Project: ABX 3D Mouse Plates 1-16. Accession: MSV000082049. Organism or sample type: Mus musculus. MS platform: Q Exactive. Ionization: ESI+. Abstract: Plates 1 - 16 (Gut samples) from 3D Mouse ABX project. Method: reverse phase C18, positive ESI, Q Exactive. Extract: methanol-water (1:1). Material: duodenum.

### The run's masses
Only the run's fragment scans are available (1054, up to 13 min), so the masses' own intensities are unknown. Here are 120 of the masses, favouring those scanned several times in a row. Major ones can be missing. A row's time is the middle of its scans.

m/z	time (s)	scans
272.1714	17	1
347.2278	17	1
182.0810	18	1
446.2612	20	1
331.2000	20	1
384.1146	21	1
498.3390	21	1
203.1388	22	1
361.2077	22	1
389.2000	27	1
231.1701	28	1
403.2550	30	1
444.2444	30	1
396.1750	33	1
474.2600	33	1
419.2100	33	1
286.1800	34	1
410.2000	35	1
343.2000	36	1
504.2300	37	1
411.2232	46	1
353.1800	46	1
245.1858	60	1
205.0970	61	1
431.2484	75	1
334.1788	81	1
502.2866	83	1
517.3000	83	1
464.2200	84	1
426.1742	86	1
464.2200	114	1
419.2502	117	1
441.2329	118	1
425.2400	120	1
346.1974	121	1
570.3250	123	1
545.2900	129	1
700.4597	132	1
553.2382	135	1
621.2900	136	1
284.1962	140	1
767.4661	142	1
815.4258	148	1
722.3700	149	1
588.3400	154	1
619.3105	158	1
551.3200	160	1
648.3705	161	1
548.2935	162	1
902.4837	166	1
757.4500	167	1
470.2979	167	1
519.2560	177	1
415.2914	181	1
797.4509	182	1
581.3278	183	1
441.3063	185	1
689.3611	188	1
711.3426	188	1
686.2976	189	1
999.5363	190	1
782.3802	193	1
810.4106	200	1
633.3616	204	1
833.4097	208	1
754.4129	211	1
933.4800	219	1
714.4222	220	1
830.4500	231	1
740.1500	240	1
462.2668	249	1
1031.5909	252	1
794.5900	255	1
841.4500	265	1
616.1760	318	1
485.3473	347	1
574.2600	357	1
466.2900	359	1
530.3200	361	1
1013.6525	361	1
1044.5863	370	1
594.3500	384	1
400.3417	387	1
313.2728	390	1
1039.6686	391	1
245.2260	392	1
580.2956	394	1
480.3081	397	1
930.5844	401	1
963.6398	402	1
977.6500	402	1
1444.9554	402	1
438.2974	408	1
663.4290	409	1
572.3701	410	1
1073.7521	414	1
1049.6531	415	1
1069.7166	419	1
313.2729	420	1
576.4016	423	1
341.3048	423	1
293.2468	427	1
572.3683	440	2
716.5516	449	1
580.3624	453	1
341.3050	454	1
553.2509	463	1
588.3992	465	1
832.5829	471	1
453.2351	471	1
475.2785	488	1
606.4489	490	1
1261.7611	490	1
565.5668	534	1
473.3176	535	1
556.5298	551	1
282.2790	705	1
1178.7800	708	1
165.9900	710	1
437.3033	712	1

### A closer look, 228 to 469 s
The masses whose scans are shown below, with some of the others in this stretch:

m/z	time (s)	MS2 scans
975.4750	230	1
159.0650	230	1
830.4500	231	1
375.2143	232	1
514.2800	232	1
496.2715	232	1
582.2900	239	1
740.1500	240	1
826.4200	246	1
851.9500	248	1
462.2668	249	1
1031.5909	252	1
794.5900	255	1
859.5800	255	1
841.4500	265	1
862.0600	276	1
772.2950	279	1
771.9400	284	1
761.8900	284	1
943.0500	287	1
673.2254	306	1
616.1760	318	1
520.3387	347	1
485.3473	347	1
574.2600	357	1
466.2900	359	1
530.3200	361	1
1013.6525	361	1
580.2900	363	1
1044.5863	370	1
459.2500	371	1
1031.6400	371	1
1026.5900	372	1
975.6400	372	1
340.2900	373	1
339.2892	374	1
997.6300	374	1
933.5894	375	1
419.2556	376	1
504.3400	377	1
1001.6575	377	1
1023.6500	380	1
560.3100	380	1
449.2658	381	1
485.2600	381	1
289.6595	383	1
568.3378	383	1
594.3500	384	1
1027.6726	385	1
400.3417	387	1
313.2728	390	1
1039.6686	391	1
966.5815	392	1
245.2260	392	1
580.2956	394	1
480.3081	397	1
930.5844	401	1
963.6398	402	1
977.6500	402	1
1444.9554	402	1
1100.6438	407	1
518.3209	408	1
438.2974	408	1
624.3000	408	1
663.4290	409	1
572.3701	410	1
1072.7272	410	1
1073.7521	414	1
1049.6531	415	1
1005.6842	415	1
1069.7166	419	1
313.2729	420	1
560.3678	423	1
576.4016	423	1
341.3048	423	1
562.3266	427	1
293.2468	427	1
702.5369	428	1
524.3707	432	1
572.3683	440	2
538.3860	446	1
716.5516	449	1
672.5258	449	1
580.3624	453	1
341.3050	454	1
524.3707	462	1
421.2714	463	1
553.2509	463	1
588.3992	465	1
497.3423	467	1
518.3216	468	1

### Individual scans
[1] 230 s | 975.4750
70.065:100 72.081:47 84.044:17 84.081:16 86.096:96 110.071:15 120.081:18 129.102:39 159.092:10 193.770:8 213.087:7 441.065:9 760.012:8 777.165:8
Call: By mass alone: 159.092 C10H11N2+, 120.081 C8H10N+, 110.071 C5H8N3+, 86.096 C5H12N+, 84.081 C5H10N+, 84.044 C4H6NO+, 72.081 C4H10N+, 70.065 C4H8N+.

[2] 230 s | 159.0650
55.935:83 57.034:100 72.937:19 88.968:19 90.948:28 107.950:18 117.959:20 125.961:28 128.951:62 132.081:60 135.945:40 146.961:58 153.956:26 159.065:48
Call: Ion formula probably C7H11O4+.

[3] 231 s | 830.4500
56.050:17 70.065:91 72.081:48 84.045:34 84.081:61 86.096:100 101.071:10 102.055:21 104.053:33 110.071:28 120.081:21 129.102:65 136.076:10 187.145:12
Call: By mass alone: 136.076 C8H10NO+, 120.081 C8H10N+, 110.071 C5H8N3+, 102.055 C4H8NO2+, 101.071 C4H9N2O+, 86.096 C5H12N+, 84.081 C5H10N+, 84.045 C4H6NO+, 72.081 C4H10N+, 70.065 C4H8N+, 56.050 C3H6N+.

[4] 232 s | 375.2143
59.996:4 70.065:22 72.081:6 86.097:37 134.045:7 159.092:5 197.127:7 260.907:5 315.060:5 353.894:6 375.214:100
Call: By mass alone: 86.097 C5H12N+, 72.081 C4H10N+, 70.065 C4H8N+.

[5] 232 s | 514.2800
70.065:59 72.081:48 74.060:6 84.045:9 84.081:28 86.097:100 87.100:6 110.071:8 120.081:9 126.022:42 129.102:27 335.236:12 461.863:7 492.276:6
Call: By mass alone: 120.081 C8H10N+, 110.071 C5H8N3+, 86.097 C5H12N+, 84.081 C5H10N+, 84.045 C4H6NO+, 74.060 C3H8NO+, 72.081 C4H10N+, 70.065 C4H8N+.

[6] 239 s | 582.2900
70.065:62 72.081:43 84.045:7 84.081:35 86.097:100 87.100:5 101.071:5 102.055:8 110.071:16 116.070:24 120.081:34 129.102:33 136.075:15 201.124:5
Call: By mass alone: 136.075 C8H10NO+, 120.081 C8H10N+, 116.070 C5H10NO2+, 110.071 C5H8N3+, 102.055 C4H8NO2+, 86.097 C5H12N+, 84.081 C5H10N+, 84.045 C4H6NO+, 72.081 C4H10N+, 70.065 C4H8N+.

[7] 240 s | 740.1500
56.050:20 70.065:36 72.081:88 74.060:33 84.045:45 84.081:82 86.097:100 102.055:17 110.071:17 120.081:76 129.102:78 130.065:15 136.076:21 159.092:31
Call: By mass alone: 159.092 C10H11N2+, 136.076 C8H10NO+, 130.065 C9H8N+, 120.081 C8H10N+, 110.071 C5H8N3+, 102.055 C4H8NO2+, 86.097 C5H12N+, 84.081 C5H10N+, 84.045 C4H6NO+, 74.060 C3H8NO+, 72.081 C4H10N+, 70.065 C4H8N+, 56.050 C3H6N+.

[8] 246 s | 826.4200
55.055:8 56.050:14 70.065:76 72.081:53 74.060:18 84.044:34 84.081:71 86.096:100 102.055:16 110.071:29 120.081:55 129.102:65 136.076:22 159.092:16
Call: By mass alone: 159.092 C10H11N2+, 136.076 C8H10NO+, 120.081 C8H10N+, 110.071 C5H8N3+, 102.055 C4H8NO2+, 86.096 C5H12N+, 84.081 C5H10N+, 84.044 C4H6NO+, 74.060 C3H8NO+, 72.081 C4H10N+, 70.065 C4H8N+, 56.050 C3H6N+, 55.055 C4H7+.

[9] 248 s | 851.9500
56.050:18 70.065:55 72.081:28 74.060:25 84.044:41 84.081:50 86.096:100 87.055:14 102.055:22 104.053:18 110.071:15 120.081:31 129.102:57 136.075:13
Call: By mass alone: 136.075 C8H10NO+, 120.081 C8H10N+, 110.071 C5H8N3+, 102.055 C4H8NO2+, 87.055 C3H7N2O+, 86.096 C5H12N+, 84.081 C5H10N+, 84.044 C4H6NO+, 74.060 C3H8NO+, 72.081 C4H10N+, 70.065 C4H8N+, 56.050 C3H6N+.

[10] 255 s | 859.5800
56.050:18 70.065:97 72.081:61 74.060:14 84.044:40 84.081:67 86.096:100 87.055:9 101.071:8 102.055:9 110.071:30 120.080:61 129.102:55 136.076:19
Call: Ion formula probably C52H79N2O8+. This ion alone may not settle the call. Estimated probability 0.58.
Assigned peaks: m/z 136.076 C8H10NO+; m/z 120.080 C8H10N+; m/z 102.055 C4H8NO2+; m/z 101.071 C4H9N2O+; m/z 87.055 C3H7N2O+; m/z 86.096 C5H12N+; m/z 84.081 C5H10N+; m/z 84.044 C4H6NO+; m/z 74.060 C3H8NO+; m/z 72.081 C4H10N+; m/z 70.065 C4H8N+; m/z 56.050 C3H6N+

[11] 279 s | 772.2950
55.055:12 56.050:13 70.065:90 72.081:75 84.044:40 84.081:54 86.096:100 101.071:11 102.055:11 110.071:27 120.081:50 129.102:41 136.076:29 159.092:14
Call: By mass alone: 159.092 C10H11N2+, 136.076 C8H10NO+, 120.081 C8H10N+, 110.071 C5H8N3+, 102.055 C4H8NO2+, 101.071 C4H9N2O+, 86.096 C5H12N+, 84.081 C5H10N+, 84.044 C4H6NO+, 72.081 C4H10N+, 70.065 C4H8N+, 56.050 C3H6N+, 55.055 C4H7+.

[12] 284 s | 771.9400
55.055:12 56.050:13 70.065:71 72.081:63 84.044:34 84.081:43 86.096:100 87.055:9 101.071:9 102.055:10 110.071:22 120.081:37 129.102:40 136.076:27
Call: By mass alone: 136.076 C8H10NO+, 120.081 C8H10N+, 110.071 C5H8N3+, 102.055 C4H8NO2+, 101.071 C4H9N2O+, 87.055 C3H7N2O+, 86.096 C5H12N+, 84.081 C5H10N+, 84.044 C4H6NO+, 72.081 C4H10N+, 70.065 C4H8N+, 56.050 C3H6N+, 55.055 C4H7+.

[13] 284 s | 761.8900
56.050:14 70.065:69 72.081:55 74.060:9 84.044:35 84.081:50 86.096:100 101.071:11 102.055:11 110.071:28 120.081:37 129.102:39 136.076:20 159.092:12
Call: By mass alone: 159.092 C10H11N2+, 136.076 C8H10NO+, 120.081 C8H10N+, 110.071 C5H8N3+, 102.055 C4H8NO2+, 101.071 C4H9N2O+, 86.096 C5H12N+, 84.081 C5H10N+, 84.044 C4H6NO+, 74.060 C3H8NO+, 72.081 C4H10N+, 70.065 C4H8N+, 56.050 C3H6N+.

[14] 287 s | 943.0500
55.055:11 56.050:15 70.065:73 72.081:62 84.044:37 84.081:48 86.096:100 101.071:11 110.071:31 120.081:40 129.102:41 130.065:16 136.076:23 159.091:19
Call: By mass alone: 159.091 C10H11N2+, 136.076 C8H10NO+, 130.065 C9H8N+, 120.081 C8H10N+, 110.071 C5H8N3+, 101.071 C4H9N2O+, 86.096 C5H12N+, 84.081 C5H10N+, 84.044 C4H6NO+, 72.081 C4H10N+, 70.065 C4H8N+, 56.050 C3H6N+, 55.055 C4H7+.

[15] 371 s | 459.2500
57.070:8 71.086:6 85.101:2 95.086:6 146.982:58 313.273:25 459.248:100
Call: Ion formula probably C21H41NaO7P+. Estimated probability 0.59. Class: Glycerophospholipids.
Chance of each structure for C21H41O7P [M+Na]+: CCCCCCCCCCCCCCCC(=O)OCC(O)COP1(=O)OCCO1 (in silico) (0.12); other (0.88)
Assigned peaks: m/z 459.248 precursor; m/z 313.273 C19H37O3+; m/z 146.982 C2H5NaO4P+; m/z 95.086 C7H11+; m/z 85.101 C6H13+; m/z 71.086 C5H11+; m/z 57.070 C4H9+

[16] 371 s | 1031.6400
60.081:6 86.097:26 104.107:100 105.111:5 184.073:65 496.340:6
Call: By mass alone: 104.107 C5H14NO+, 86.097 C5H12N+, 60.081 C3H10N+.

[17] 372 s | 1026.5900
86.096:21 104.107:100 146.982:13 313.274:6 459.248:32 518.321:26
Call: By mass alone: 104.107 C5H14NO+, 86.096 C5H12N+.

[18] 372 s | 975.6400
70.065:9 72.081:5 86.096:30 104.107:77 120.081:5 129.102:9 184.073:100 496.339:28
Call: By mass alone: 104.107 C5H14NO+, 86.096 C5H12N+, 72.081 C4H10N+, 70.065 C4H8N+.

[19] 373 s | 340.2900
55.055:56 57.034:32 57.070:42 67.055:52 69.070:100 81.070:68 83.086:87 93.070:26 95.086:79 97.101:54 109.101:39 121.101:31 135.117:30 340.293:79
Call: By mass alone: 135.117 C10H15+, 121.101 C9H13+, 109.101 C8H13+, 97.101 C7H13+, 95.086 C7H11+, 93.070 C7H9+, 83.086 C6H11+, 81.070 C6H9+, 69.070 C5H9+, 67.055 C5H7+, 57.070 C4H9+, 57.034 C3H5O+, 55.055 C4H7+.

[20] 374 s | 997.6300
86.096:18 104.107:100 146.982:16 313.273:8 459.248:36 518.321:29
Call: By mass alone: 104.107 C5H14NO+, 86.096 C5H12N+.

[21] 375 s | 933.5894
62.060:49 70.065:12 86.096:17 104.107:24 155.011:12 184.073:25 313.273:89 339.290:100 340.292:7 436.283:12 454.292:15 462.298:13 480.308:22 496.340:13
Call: By mass alone: 104.107 C5H14NO+, 86.096 C5H12N+, 70.065 C4H8N+, 62.060 C2H8NO+.

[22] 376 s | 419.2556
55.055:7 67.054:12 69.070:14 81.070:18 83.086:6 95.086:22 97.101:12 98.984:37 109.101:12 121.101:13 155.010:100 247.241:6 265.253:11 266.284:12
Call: [M+H]+ of C21H39O6P; a weak lead is CPA(18:1(9Z)/0:0), CCCCCCCCC=CCCCCCCCC(=O)OCC1COP(=O)(O)O1 or something close to it. Estimated probability 0.50. Class: Glycerophospholipids.
Assigned peaks: m/z 265.253 C18H33O+; m/z 247.241 C18H31+; m/z 155.010 C3H8O5P+; m/z 121.101 C9H13+; m/z 109.101 C8H13+; m/z 98.984 H4O4P+; m/z 97.101 C7H13+; m/z 95.086 C7H11+; m/z 83.086 C6H11+; m/z 81.070 C6H9+; m/z 69.070 C5H9+; m/z 67.054 C5H7+; m/z 55.055 C4H7+

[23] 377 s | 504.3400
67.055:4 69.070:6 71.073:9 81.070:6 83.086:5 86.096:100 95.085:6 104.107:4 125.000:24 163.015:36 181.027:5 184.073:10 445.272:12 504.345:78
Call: Tentatively the lipid LPC O-16:0 (C24H52NO6P, [M+Na]+). A better scan would help confirm this. Estimated probability 0.62.
Assigned peaks: m/z 504.345 precursor; m/z 104.107 C5H14NO+; m/z 95.085 C7H11+; m/z 86.096 C5H12N+; m/z 83.086 C6H11+; m/z 81.070 C6H9+; m/z 69.070 C5H9+; m/z 67.055 C5H7+

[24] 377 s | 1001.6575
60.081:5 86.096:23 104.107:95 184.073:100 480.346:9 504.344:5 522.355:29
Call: By mass alone: 104.107 C5H14NO+, 86.096 C5H12N+, 60.081 C3H10N+.

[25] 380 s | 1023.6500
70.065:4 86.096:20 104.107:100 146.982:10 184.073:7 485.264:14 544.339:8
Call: By mass alone: 104.107 C5H14NO+, 86.096 C5H12N+.

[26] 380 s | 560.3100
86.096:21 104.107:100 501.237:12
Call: Likely the lipid LPC 18:1 (C26H52NO7P, [M+K]+). Estimated probability 0.89.
Assigned peaks: m/z 501.237 C23H43KO7P+; m/z 104.107 C5H14NO+; m/z 86.096 C5H12N+

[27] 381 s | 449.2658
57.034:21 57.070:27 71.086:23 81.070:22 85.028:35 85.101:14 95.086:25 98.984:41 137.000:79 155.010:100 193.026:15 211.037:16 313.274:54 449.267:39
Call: Ion formula probably C22H42O7P+. This ion alone may not settle the call. Estimated probability 0.73.
Assigned peaks: m/z 449.267 precursor; m/z 313.274 C19H37O3+; m/z 211.037 C6H12O6P+; m/z 193.026 C6H10O5P+; m/z 155.010 C3H8O5P+; m/z 137.000 C3H6O4P+; m/z 98.984 H4O4P+; m/z 95.086 C7H11+; m/z 85.101 C6H13+; m/z 85.028 C4H5O2+; m/z 81.070 C6H9+; m/z 71.086 C5H11+; m/z 57.070 C4H9+; m/z 57.034 C3H5O+

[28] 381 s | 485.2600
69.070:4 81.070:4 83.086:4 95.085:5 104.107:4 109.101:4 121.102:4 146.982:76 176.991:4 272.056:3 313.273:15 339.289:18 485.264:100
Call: By mass alone: 109.101 C8H13+, 104.107 C5H14NO+, 95.085 C7H11+, 83.086 C6H11+, 69.070 C5H9+.

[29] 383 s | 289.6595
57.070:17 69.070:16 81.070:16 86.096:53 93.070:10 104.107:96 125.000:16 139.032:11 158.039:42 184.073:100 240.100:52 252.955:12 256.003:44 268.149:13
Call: By mass alone: 86.096 C5H12N+, 81.070 C6H9+, 69.070 C5H9+, 57.070 C4H9+.

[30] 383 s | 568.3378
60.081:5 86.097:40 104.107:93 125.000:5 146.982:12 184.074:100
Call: Tentatively the lipid LPC 22:6 (C30H50NO7P, [M+H]+). Estimated probability 0.55.
Assigned peaks: m/z 184.074 C5H15NO4P+; m/z 125.000 C2H6O4P+; m/z 104.107 C5H14NO+; m/z 86.097 C5H12N+; m/z 60.081 C3H10N+

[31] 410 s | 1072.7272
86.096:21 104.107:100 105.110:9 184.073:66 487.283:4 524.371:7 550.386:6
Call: By mass alone: 104.107 C5H14NO+, 86.096 C5H12N+.

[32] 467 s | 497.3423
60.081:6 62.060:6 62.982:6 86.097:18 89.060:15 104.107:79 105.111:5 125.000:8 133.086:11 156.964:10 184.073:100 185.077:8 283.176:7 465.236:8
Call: Composition C24H51NO7P+; not identified further. Estimated probability 0.97. Class: Glycerophospholipids. The selected precursor is its M+1 isotope peak.

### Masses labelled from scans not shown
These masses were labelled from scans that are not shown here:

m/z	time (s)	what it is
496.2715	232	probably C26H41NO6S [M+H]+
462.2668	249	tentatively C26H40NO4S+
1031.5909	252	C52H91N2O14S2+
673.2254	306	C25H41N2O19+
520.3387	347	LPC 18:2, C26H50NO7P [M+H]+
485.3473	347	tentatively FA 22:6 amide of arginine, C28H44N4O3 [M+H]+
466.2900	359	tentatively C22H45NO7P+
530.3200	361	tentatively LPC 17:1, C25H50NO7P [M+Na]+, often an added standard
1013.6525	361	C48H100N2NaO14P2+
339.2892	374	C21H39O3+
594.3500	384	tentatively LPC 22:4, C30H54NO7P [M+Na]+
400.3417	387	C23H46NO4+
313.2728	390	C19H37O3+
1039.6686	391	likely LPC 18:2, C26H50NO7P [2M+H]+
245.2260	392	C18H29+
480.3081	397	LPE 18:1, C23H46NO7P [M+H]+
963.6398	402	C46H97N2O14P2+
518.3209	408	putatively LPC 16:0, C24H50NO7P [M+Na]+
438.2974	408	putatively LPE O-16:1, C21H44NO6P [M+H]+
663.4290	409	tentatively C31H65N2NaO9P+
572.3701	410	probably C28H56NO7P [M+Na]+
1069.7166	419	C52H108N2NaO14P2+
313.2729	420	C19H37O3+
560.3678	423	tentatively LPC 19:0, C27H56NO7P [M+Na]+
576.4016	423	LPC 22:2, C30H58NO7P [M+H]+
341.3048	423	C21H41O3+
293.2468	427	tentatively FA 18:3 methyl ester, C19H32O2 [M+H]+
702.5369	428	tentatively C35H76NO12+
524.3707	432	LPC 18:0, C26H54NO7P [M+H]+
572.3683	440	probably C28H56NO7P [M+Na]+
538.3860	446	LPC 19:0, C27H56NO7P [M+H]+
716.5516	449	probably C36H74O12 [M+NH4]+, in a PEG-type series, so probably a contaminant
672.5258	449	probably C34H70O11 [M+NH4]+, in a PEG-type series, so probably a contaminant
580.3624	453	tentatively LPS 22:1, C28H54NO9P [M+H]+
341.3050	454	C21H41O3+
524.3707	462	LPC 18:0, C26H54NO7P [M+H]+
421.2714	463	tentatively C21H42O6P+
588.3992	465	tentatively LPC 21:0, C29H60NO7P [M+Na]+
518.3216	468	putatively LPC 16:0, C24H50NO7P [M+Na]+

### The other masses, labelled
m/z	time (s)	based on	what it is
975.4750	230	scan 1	unlabelled
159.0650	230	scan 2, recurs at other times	tentatively C7H11O4+ (perhaps background, or a peak's tail)
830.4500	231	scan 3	unlabelled
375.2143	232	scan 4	unlabelled
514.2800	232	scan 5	unlabelled
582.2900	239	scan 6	unlabelled
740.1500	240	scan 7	unlabelled
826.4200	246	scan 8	unlabelled
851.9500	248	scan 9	unlabelled
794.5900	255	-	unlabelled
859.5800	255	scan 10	tentatively C52H79N2O8+
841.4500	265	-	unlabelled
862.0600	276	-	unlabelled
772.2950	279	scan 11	unlabelled
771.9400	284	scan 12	unlabelled
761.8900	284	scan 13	unlabelled
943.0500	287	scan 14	unlabelled
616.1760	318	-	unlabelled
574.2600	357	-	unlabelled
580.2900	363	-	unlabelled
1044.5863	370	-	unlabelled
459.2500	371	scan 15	tentatively C21H41NaO7P+
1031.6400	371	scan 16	unlabelled
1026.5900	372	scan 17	unlabelled
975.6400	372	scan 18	unlabelled
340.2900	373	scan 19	unlabelled
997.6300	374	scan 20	unlabelled
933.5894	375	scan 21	unlabelled
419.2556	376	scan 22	tentatively CPA(18:1(9Z)/0:0) or an isomer, C21H39O6P [M+H]+
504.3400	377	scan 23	tentatively LPC O-16:0, C24H52NO6P [M+Na]+
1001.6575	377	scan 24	unlabelled
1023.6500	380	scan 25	unlabelled
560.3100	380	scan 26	likely LPC 18:1, C26H52NO7P [M+K]+
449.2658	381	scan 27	tentatively C22H42O7P+
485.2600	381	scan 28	unlabelled
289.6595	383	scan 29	unlabelled
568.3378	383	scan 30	tentatively LPC 22:6, C30H50NO7P [M+H]+
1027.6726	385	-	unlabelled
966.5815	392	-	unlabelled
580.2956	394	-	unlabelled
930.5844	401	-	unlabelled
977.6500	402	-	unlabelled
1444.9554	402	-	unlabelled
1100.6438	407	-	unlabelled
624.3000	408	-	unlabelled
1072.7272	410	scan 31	unlabelled
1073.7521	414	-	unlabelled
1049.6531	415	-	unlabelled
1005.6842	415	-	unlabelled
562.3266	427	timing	probably [M+K]+ of the molecule that gives 524.3707 (LPC 18:0)
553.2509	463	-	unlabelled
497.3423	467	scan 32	perhaps an isotope peak of C24H51NO7P+

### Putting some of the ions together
- At 432 s, 2 masses probably come from one molecule, LPC 18:0 (C26H54NO7P): 524.3707 [M+H]+ and 562.3266 [M+K]+.